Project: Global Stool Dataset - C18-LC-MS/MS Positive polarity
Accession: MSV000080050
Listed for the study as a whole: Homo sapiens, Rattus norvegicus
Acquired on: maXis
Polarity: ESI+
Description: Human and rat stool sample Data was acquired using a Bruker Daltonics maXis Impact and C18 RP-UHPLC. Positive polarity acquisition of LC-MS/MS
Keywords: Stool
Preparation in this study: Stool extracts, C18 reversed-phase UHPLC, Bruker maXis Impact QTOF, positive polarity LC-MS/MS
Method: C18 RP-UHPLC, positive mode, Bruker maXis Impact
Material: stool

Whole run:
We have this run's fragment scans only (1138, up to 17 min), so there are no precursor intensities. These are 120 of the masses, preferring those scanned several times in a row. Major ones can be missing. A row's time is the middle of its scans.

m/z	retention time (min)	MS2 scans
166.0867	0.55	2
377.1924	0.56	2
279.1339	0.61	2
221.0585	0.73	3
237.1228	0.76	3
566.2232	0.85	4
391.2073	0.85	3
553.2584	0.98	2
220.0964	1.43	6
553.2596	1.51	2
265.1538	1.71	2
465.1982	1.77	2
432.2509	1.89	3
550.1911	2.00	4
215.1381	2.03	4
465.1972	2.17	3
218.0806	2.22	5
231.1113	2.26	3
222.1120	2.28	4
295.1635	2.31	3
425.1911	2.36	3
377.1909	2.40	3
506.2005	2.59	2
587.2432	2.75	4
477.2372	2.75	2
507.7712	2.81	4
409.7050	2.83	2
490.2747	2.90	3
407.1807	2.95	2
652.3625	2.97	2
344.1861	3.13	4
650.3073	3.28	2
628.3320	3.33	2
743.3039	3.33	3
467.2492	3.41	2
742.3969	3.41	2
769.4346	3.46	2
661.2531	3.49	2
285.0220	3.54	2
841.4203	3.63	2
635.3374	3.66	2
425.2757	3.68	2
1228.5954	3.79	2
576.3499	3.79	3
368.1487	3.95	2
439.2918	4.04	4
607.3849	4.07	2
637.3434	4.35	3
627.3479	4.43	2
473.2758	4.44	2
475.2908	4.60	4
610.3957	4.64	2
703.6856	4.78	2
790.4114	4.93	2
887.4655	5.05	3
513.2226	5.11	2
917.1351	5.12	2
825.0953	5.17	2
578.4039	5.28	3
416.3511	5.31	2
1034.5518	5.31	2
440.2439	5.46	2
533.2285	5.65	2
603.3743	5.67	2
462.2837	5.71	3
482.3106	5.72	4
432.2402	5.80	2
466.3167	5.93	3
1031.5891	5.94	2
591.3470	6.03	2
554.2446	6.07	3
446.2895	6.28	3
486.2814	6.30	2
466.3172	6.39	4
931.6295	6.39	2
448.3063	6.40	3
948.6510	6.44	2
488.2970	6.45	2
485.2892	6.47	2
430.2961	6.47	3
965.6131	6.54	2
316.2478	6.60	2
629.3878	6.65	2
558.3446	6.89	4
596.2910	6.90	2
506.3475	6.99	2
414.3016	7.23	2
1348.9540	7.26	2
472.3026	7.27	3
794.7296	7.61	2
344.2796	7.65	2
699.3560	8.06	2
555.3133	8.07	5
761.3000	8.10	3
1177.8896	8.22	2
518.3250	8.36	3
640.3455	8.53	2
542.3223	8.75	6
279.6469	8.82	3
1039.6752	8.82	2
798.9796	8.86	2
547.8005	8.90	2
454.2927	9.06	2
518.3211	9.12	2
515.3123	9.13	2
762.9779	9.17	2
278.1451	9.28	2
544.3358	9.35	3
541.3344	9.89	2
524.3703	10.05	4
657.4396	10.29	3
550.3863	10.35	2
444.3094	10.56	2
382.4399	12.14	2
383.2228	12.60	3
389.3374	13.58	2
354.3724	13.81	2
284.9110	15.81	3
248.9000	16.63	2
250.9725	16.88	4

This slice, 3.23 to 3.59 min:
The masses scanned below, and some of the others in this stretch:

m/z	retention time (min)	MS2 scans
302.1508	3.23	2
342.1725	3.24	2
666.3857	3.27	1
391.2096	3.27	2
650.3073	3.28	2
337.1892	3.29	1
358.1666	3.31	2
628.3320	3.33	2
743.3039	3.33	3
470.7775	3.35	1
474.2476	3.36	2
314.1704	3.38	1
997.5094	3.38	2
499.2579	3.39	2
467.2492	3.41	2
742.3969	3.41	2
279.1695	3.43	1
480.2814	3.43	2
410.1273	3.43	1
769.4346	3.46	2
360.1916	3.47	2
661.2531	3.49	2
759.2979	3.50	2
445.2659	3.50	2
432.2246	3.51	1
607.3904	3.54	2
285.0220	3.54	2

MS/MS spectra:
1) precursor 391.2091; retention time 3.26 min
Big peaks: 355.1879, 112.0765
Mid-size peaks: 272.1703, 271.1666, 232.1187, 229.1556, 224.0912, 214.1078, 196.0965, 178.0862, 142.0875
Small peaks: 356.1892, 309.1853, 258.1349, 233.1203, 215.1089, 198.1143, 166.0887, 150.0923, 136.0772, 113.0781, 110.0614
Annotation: Ion C17H31N2O8+, likely [M+H]+ of C17H30N2O8; structure open.
Fragment ions: m/z 355.1879 C17H27N2O6+ (loss of 2 H2O) | m/z 271.1666 C13H23N2O4+ (loss of C4H8O4) | m/z 232.1187 C10H18NO5+ (loss of C7H13NO3) | m/z 229.1556 C11H21N2O3+ (loss of C6H10O5) | m/z 214.1078 C10H16NO4+ (loss of C7H15NO4) | m/z 196.0965 C10H14NO3+ (loss of C7H17NO5) | m/z 178.0862 C10H12NO2+ | m/z 112.0765 C6H10NO+

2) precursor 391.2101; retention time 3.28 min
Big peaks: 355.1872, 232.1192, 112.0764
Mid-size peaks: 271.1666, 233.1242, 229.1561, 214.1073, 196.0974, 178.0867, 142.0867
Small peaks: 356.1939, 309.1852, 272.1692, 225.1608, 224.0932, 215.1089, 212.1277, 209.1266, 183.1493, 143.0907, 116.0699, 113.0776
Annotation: Ion C17H31N2O8+, likely [M+H]+ of C17H30N2O8; structure open. Class: Carboxylic acids and derivatives.
Fragment ions: m/z 355.1872 C17H27N2O6+ (loss of 2 H2O) | m/z 271.1666 C13H23N2O4+ (loss of C4H8O4) | m/z 225.1608 C12H21N2O2+ (loss of C5H10O6) | m/z 214.1073 C10H16NO4+ (loss of C7H15NO4) | m/z 212.1277 C11H18NO3+ (loss of C6H13NO5) | m/z 209.1266 C11H17N2O2+ (loss of C6H14O6) | m/z 196.0974 C10H14NO3+ (loss of C7H17NO5) | m/z 183.1493 C10H19N2O+ | m/z 178.0867 C10H12NO2+ | m/z 142.0867 C7H12NO2+ | m/z 116.0699 C5H10NO2+ | m/z 112.0764 C6H10NO+

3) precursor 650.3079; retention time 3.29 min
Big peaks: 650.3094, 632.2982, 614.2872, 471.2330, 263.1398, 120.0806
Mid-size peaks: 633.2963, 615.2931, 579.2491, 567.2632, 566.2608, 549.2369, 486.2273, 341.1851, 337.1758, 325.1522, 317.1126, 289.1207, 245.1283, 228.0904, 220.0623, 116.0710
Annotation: Best ion formula, uncertain: C27H45N7NaO10+. Another ion of the same compound would help confirm this.
Fragment ions: m/z 650.3094 C27H45N7NaO10+ (precursor) | m/z 632.2982 C27H43N7NaO9+ (loss of H2O) | m/z 120.0806 C8H10N+ | m/z 116.0710 C5H10NO2+

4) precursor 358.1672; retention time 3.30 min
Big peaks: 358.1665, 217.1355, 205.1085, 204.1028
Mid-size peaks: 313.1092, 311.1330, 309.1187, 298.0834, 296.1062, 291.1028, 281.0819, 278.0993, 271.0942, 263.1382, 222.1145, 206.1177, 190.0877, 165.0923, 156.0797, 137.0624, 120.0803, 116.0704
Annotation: Best ion formula, uncertain: C20H24NO5+. A better scan would help confirm this.

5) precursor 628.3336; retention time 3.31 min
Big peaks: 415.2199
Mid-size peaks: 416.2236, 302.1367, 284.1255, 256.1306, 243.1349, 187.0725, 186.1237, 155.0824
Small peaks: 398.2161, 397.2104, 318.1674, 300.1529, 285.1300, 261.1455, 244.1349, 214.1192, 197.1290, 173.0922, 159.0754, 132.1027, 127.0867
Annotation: Ion C27H46N7O10+, likely [M+H]+ of C27H45N7O10; structure open.
Fragment ions: m/z 214.1192 C9H16N3O3+ | m/z 197.1290 C10H17N2O2+ | m/z 187.0725 C8H7N6+ | m/z 186.1237 C8H16N3O2+ | m/z 127.0867 C6H11N2O+
Candidates for C27H45N7O10 [M+H]+, with the chance of each: CCC(C)C(NC(=O)C(CCC(=O)O)NC(=O)CNC(=O)C1CCCN1C(=O)C(NC(=O)C(N)CC(N)=O)C(C)C)C(=O)O (in silico) (0.08) | CC(C)CC(NC(=O)C(CCC(=O)O)NC(=O)CNC(=O)C1CCCN1C(=O)C(NC(=O)C(N)CC(N)=O)C(C)C)C(=O)O (in silico) (0.03) | other (0.89)

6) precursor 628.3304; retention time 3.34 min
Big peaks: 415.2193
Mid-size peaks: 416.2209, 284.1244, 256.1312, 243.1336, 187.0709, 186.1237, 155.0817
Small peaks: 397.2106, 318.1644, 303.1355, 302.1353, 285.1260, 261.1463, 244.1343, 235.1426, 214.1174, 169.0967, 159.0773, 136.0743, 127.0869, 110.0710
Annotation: Ion C27H46N7O10+, likely [M+H]+ of C27H45N7O10; structure open.
Fragment ions: m/z 235.1426 C13H19N2O2+ | m/z 214.1174 C9H16N3O3+ | m/z 186.1237 C8H16N3O2+ | m/z 169.0967 C8H13N2O2+ | m/z 155.0817 C7H11N2O2+ | m/z 127.0869 C6H11N2O+
Candidates for C27H45N7O10 [M+H]+, with the chance of each: CCC(C)C(NC(=O)C(CCC(=O)O)NC(=O)CNC(=O)C1CCCN1C(=O)C(NC(=O)C(N)CC(N)=O)C(C)C)C(=O)O (in silico) (0.08) | CC(C)CC(NC(=O)C(CCC(=O)O)NC(=O)CNC(=O)C1CCCN1C(=O)C(NC(=O)C(N)CC(N)=O)C(C)C)C(=O)O (in silico) (0.03) | other (0.89)

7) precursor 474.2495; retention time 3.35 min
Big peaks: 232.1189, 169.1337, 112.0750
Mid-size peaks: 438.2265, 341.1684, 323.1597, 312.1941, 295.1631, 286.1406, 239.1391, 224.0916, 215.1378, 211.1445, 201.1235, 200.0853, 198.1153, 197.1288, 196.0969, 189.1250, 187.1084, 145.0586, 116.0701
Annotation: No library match. No confident formula. Losses from the precursor: 2 H2O to 438.2265, C6H10O5 to 312.1941. Low-mass fragments fit 116.0701 C5H10NO2+.

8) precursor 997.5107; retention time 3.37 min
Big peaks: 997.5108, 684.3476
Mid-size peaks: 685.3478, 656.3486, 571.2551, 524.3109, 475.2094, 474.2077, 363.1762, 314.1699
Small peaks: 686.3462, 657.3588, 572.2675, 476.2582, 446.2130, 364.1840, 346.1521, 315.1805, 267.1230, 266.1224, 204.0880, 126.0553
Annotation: Ion C46H69N12O13+, likely [M+H]+ of C46H68N12O13; structure open.
Fragment ions: m/z 997.5108 C46H69N12O13+ (precursor) | m/z 204.0880 C9H10N5O+ | m/z 126.0553 C6H8NO2+
Candidates for C46H68N12O13 [M+H]+, with the chance of each: CC(C)CC(NC(=O)C1CCCN1C(=O)C(CCC(N)=O)NC(=O)C(Cc1cnc[nH]1)NC(=O)C1CCCN1C(=O)C1CCC(=O)N1)C(=O)N1CCCC1C(=O)N1CCCC1C(=O)NC(C(=O)O)C(C)O (in silico) (0.08) | CCC(C)C(NC(=O)C1CCCN1C(=O)C(CCC(N)=O)NC(=O)C(Cc1cnc[nH]1)NC(=O)C1CCCN1C(=O)C1CCC(=O)N1)C(=O)N1CCCC1C(=O)N1CCCC1C(=O)NC(C(=O)O)C(C)O (in silico) (0.03) | other (0.89)

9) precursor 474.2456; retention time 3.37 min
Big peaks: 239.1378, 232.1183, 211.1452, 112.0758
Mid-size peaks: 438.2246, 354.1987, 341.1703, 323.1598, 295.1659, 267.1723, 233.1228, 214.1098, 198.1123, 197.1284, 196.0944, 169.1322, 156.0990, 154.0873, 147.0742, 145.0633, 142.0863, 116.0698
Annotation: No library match. No confident formula. Losses from the precursor: 2 H2O to 438.2246. Low-mass fragments fit 116.0698 C5H10NO2+.

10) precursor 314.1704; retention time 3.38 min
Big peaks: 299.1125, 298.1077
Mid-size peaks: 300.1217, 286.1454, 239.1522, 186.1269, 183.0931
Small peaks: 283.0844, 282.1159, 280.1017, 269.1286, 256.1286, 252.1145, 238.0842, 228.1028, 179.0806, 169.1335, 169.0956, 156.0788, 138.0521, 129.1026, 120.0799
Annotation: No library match. No confident formula. Low-mass fragments fit 129.1026 C6H13N2O+.

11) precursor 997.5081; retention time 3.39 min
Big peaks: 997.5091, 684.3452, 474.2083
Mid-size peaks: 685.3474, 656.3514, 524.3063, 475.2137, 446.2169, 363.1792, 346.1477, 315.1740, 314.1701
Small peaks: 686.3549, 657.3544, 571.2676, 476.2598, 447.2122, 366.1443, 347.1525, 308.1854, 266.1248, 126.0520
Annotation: Ion C46H69N12O13+, likely [M+H]+ of C46H68N12O13; structure open.
Candidates for C46H68N12O13 [M+H]+, with the chance of each: CC(C)CC(NC(=O)C1CCCN1C(=O)C(CCC(N)=O)NC(=O)C(Cc1cnc[nH]1)NC(=O)C1CCCN1C(=O)C1CCC(=O)N1)C(=O)N1CCCC1C(=O)N1CCCC1C(=O)NC(C(=O)O)C(C)O (in silico) (0.08) | CCC(C)C(NC(=O)C1CCCN1C(=O)C(CCC(N)=O)NC(=O)C(Cc1cnc[nH]1)NC(=O)C1CCCN1C(=O)C1CCC(=O)N1)C(=O)N1CCCC1C(=O)N1CCCC1C(=O)NC(C(=O)O)C(C)O (in silico) (0.03) | other (0.89)

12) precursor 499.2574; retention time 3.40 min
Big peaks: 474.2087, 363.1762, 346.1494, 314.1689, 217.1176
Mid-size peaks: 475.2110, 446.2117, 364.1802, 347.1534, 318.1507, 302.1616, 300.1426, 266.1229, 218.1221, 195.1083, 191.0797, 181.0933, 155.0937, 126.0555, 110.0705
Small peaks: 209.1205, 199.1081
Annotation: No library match. No confident formula. Low-mass fragments fit 126.0555 C6H8NO2+, 110.0705 C5H8N3+. Possible markers: 110.0705 (histidine immonium).

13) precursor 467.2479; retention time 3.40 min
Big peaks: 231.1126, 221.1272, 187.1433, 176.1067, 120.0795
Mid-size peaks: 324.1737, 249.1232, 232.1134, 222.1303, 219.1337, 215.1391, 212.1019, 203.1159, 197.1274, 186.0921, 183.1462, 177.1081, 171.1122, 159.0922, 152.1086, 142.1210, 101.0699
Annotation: Ion C22H35N4O7+, likely [M+H]+ of C22H34N4O7; structure open. Class: Polypeptides.
Fragment ions: m/z 324.1737 C12H26N3O7+ (loss of C10H9N) | m/z 249.1232 C13H17N2O3+ | m/z 231.1126 C13H15N2O2+ | m/z 221.1272 C12H17N2O2+ | m/z 219.1337 C9H19N2O4+ | m/z 215.1391 C10H19N2O3+ | m/z 212.1019 C9H14N3O3+ | m/z 197.1274 C10H17N2O2+ | m/z 187.1433 C9H19N2O2+ | m/z 186.0921 C12H12NO+ | m/z 176.1067 C11H14NO+ | m/z 171.1122 C8H15N2O2+ | m/z 159.0922 C10H11N2+ | m/z 120.0795 C8H10N+ | m/z 101.0699 C4H9N2O+
Candidates for C22H34N4O7 [M+H]+, with the chance of each: CC(C)CC(NC(=O)C(NC(=O)C(N)Cc1ccccc1)C(C)O)C(=O)NC(CO)C(=O)O (in silico) (0.16) | CCC(C)C(NC(=O)C(NC(=O)C(N)Cc1ccccc1)C(C)O)C(=O)NC(CO)C(=O)O (in silico) (0.07) | other (0.77)

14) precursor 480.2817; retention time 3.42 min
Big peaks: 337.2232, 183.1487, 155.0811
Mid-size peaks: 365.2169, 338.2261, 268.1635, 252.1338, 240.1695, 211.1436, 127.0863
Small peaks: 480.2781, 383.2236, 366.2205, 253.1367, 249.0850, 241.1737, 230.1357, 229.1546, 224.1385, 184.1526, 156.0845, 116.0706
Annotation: [M+H]+ of C23H37N5O6; a weak lead is CCC(C)C(NC(=O)C1CCCN1C(=O)CNC(=O)C1CCCN1)C(=O)N1CCCC1C(=O)O or something close to it.
Fragment ions: m/z 480.2781 C23H38N5O6+ (precursor) | m/z 365.2169 C18H29N4O4+ (loss of C5H9NO2) | m/z 337.2232 C17H29N4O3+ (loss of C6H9NO3) | m/z 268.1635 C13H22N3O3+ | m/z 252.1338 C12H18N3O3+ | m/z 240.1695 C12H22N3O2+ | m/z 229.1546 C11H21N2O3+ | m/z 211.1436 C11H19N2O2+ | m/z 183.1487 C10H19N2O+ | m/z 155.0811 C7H11N2O2+ | m/z 127.0863 C6H11N2O+ | m/z 116.0706 C5H10NO2+

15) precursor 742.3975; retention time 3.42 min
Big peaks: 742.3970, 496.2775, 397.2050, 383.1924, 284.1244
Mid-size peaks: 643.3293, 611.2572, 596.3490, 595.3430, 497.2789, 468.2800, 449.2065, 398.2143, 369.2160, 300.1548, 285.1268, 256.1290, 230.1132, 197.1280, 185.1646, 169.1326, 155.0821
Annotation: [M+H]+ of C33H55N7O12; a weak lead is CCC(C)C(NC(=O)C(CCC(=O)O)NC(=O)CNC(=O)C1CCCN1C(=O)C(N)C(C)C)C(=O)NC(C(=O)NC(CCC(=O)O)C(=O)O)C(C)C or something close to it.
Fragment ions: m/z 742.3970 C33H56N7O12+ (precursor) | m/z 643.3293 C28H47N6O11+ (loss of C5H9NO) | m/z 611.2572 C27H39N4O12+ (loss of C6H17N3) | m/z 449.2065 C14H33N4O12+ | m/z 369.2160 C22H29N2O3+ | m/z 197.1280 C10H17N2O2+ | m/z 185.1646 C10H21N2O+ | m/z 169.1326 C9H17N2O+ | m/z 155.0821 C7H11N2O2+

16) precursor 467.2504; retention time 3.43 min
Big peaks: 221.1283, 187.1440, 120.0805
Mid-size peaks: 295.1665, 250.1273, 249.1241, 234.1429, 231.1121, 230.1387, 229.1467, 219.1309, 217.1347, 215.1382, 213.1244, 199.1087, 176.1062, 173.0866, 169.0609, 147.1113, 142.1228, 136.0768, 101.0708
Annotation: Ion C22H35N4O7+, likely [M+H]+ of C22H34N4O7; structure open.
Fragment ions: m/z 250.1273 C10H20NO6+ | m/z 249.1241 C13H17N2O3+ | m/z 234.1429 C9H20N3O4+ | m/z 231.1121 C13H15N2O2+ | m/z 230.1387 C11H20NO4+ | m/z 229.1467 C15H19NO+• | m/z 221.1283 C12H17N2O2+ | m/z 215.1382 C10H19N2O3+ | m/z 213.1244 C10H17N2O3+ | m/z 199.1087 C9H15N2O3+ | m/z 187.1440 C9H19N2O2+ | m/z 176.1062 C11H14NO+ | m/z 169.0609 C7H9N2O3+ | m/z 142.1228 C8H16NO+ | m/z 120.0805 C8H10N+ | m/z 101.0708 C4H9N2O+
Candidates for C22H34N4O7 [M+H]+, with the chance of each: CC(C)CC(NC(=O)C(NC(=O)C(N)Cc1ccccc1)C(C)O)C(=O)NC(CO)C(=O)O (in silico) (0.06) | CCC(C)C(NC(=O)C(NC(=O)C(N)Cc1ccccc1)C(C)O)C(=O)NC(CO)C(=O)O (in silico) (0.04) | other (0.90)

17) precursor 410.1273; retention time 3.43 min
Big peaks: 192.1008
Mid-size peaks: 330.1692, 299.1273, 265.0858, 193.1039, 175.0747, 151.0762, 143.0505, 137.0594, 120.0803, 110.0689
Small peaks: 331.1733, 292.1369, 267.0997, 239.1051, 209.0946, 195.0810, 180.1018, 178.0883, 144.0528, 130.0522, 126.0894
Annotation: Ion C19H24NO7S+, likely [M+H]+ of C19H23NO7S; structure open.
Fragment ions: m/z 330.1692 C19H24NO4+ (loss of SO3) | m/z 299.1273 C18H19O4+ (loss of CH5NO3S) | m/z 267.0997 C17H15O3+ | m/z 265.0858 C17H13O3+ | m/z 239.1051 C16H15O2+ (loss of C3H9NO5S) | m/z 209.0946 C15H13O+ | m/z 195.0810 C14H11O+ | m/z 192.1008 C11H14NO2+ | m/z 180.1018 C10H14NO2+ | m/z 178.0883 C7H16NO2S+ | m/z 175.0747 C11H11O2+ | m/z 151.0762 C9H11O2+ | m/z 137.0594 C8H9O2+ | m/z 120.0803 C8H10N+

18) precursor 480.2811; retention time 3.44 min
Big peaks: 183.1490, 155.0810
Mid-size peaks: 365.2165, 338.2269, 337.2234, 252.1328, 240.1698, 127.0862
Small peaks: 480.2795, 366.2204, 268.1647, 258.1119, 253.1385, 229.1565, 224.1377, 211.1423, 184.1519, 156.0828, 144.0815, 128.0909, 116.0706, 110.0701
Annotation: [M+H]+ of C23H37N5O6; a weak lead is CCC(C)C(NC(=O)C1CCCN1C(=O)CNC(=O)C1CCCN1)C(=O)N1CCCC1C(=O)O or something close to it. Class: Polypeptides.
Fragment ions: m/z 480.2795 C23H38N5O6+ (precursor) | m/z 365.2165 C18H29N4O4+ (loss of C5H9NO2) | m/z 337.2234 C17H29N4O3+ (loss of C6H9NO3) | m/z 268.1647 C13H22N3O3+ | m/z 252.1328 C12H18N3O3+ | m/z 240.1698 C12H22N3O2+ | m/z 224.1377 C11H18N3O2+ | m/z 183.1490 C10H19N2O+ | m/z 155.0810 C7H11N2O2+ | m/z 127.0862 C6H11N2O+ | m/z 116.0706 C5H10NO2+

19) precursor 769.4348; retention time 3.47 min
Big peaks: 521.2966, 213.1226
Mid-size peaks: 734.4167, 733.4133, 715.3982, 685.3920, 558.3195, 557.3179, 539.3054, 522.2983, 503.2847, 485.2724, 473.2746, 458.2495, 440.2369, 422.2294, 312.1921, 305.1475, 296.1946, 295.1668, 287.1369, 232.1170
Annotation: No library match. No confident formula. Losses from the precursor: 2 H2O to 733.4133, 3 H2O to 715.3982.

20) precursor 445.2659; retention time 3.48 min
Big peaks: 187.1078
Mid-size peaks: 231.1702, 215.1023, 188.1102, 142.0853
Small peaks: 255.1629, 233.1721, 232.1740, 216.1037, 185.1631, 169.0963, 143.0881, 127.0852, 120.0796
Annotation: Ion C20H37N4O7+, likely [M+H]+ of C20H36N4O7; structure open. Class: Polypeptides.
Fragment ions: m/z 231.1702 C11H23N2O3+ | m/z 215.1023 C9H15N2O4+ | m/z 187.1078 C8H15N2O3+ | m/z 169.0963 C8H13N2O2+ | m/z 142.0853 C7H12NO2+ | m/z 127.0852 C6H11N2O+
Candidates for C20H36N4O7 [M+H]+, with the chance of each: CC(C)CC(NC(=O)C(NC(=O)C(N)CC(=O)O)C(C)C)C(=O)NC(C(=O)O)C(C)C (in silico) (0.16) | CCC(C)C(NC(=O)C(NC(=O)C(N)CC(=O)O)C(C)C)C(=O)NC(C(=O)O)C(C)C (in silico) (0.05) | other (0.79)

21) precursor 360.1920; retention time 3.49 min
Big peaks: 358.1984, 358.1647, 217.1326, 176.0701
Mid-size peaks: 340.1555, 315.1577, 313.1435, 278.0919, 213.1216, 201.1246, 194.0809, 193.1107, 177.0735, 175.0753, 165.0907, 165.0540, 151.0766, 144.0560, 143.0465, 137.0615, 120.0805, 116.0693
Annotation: Ion C19H26N3O4+, likely [M+H]+ of C19H25N3O4; structure open.
Fragment ions: m/z 217.1326 C13H17N2O+ (loss of C6H9NO3) | m/z 213.1216 C10H17N2O3+ (loss of C9H9NO) | m/z 201.1246 C12H15N3+• | m/z 194.0809 C10H12NO3+ (loss of C9H14N2O) | m/z 193.1107 C11H15NO2+• | m/z 176.0701 C10H10NO2+ (loss of C9H16N2O2) | m/z 175.0753 C11H11O2+ (loss of C8H15N3O2) | m/z 165.0907 C10H13O2+ (loss of C9H13N3O2) | m/z 165.0540 C9H9O3+ (loss of C10H17N3O) | m/z 144.0560 C8H6N3+ | m/z 143.0465 C8H5N3+• | m/z 120.0805 C8H10N+ | m/z 116.0693 C5H10NO2+
Candidates for C19H25N3O4 [M+H]+, with the chance of each: Pro-Phe-Pro, O=C(NC(Cc1ccccc1)C(=O)N1CCCC1C(=O)O)C1CCCN1 (0.40) | Phe-Pro-Pro, NC(Cc1ccccc1)C(=O)N1CCCC1C(=O)N1CCCC1C(=O)O (0.12) | other (0.48)

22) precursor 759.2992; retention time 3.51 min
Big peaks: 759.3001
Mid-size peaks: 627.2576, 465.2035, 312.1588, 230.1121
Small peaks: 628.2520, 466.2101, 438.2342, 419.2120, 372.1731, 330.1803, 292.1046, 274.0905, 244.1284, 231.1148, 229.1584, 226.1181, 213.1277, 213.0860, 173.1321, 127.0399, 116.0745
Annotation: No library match. No confident formula. Losses from the precursor: C5H8O4 to 627.2576. Low-mass fragments fit 173.1321 C13H17+.

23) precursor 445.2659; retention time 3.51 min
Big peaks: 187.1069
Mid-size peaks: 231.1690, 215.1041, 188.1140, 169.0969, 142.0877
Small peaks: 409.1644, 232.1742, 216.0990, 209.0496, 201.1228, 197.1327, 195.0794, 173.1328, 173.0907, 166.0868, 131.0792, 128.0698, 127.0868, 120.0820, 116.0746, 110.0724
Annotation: Ion C20H37N4O7+, likely [M+H]+ of C20H36N4O7; structure open. Class: Polypeptides. A better scan would help confirm this.
Fragment ions: m/z 231.1690 C11H23N2O3+ | m/z 215.1041 C12H13N3O+• | m/z 201.1228 C9H17N2O3+ | m/z 197.1327 C15H17+ | m/z 195.0794 C14H11O+ | m/z 187.1069 C8H15N2O3+ | m/z 173.1328 C13H17+ | m/z 173.0907 C7H13N2O3+ | m/z 169.0969 C8H13N2O2+ | m/z 166.0868 C9H12NO2+ | m/z 128.0698 C6H10NO2+ | m/z 127.0868 C6H11N2O+
Candidates for C20H36N4O7 [M+H]+, with the chance of each: CC(C)CC(NC(=O)C(NC(=O)C(N)CC(=O)O)C(C)C)C(=O)NC(C(=O)O)C(C)C (in silico) (0.15) | CCC(C)C(NC(=O)C(NC(=O)C(N)CC(=O)O)C(C)C)C(=O)NC(C(=O)O)C(C)C (in silico) (0.04) | other (0.81)

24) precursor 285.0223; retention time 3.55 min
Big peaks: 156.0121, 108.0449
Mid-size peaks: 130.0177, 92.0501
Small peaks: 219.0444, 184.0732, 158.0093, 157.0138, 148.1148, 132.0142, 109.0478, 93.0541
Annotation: Likely Sulfachloropyridazine, Nc1ccc(S(=O)(=O)Nc2ccc(Cl)nn2)cc1 (C10H9ClN4O2S, [M+H]+). Class: Benzene and substituted derivatives.
Fragment ions: m/z 156.0121 C6H6NO2S+ (*S(=O)(=O)c1ccc(N)cc1) | m/z 108.0449 C6H6NO+ (loss of C4H4ClN3OS) | m/z 92.0501 C6H6N+ (*c1ccc(N)cc1)
Candidates for C10H9ClN4O2S [M+H]+, with the chance of each: Sulfachloropyridazine, Nc1ccc(S(=O)(=O)Nc2ccc(Cl)nn2)cc1 (0.90) | Sulfaclozine, Nc1ccc(S(=O)(=O)Nc2cncc(Cl)n2)cc1 (0.04) | other (0.06)

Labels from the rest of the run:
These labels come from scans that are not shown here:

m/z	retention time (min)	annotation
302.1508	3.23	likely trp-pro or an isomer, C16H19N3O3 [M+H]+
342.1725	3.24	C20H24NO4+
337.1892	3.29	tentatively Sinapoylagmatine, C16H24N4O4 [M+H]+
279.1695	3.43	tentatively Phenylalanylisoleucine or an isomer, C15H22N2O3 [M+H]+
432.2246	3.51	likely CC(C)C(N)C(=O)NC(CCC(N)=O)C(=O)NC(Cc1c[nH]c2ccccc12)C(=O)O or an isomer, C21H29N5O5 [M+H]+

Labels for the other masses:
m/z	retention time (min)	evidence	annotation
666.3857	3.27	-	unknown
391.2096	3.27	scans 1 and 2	probably C17H30N2O8 [M+H]+
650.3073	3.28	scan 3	tentatively C27H45N7NaO10+
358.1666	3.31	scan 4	tentatively C20H24NO5+
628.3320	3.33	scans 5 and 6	probably C27H45N7O10 [M+H]+
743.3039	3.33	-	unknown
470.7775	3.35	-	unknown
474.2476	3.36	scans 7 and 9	unknown
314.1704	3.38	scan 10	unknown
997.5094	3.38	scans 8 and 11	probably C46H68N12O13 [M+H]+
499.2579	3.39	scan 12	unknown
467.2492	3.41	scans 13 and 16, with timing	probably C22H34N4O7 [M+H]+, though it may just be [M+Na]+ of the molecule that gives 445.2659 (C20H36N4O7)
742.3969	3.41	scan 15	tentatively CCC(C)C(NC(=O)C(CCC(=O)O)NC(=O)CNC(=O)C1CCCN1C(=O)C(N)C(C)C)C(=O)NC(C(=O)NC(CCC(=O)O)C(=O)O)C(C)C or an isomer, C33H55N7O12 [M+H]+
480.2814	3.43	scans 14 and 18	tentatively CCC(C)C(NC(=O)C1CCCN1C(=O)CNC(=O)C1CCCN1)C(=O)N1CCCC1C(=O)O or an isomer, C23H37N5O6 [M+H]+
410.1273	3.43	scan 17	probably C19H23NO7S [M+H]+
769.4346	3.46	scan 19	unknown
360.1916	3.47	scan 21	probably C19H25N3O4 [M+H]+
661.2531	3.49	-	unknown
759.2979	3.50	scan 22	unknown
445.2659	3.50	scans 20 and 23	probably C20H36N4O7 [M+H]+
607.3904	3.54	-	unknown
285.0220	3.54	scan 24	likely Sulfachloropyridazine, C10H9ClN4O2S [M+H]+, often an added standard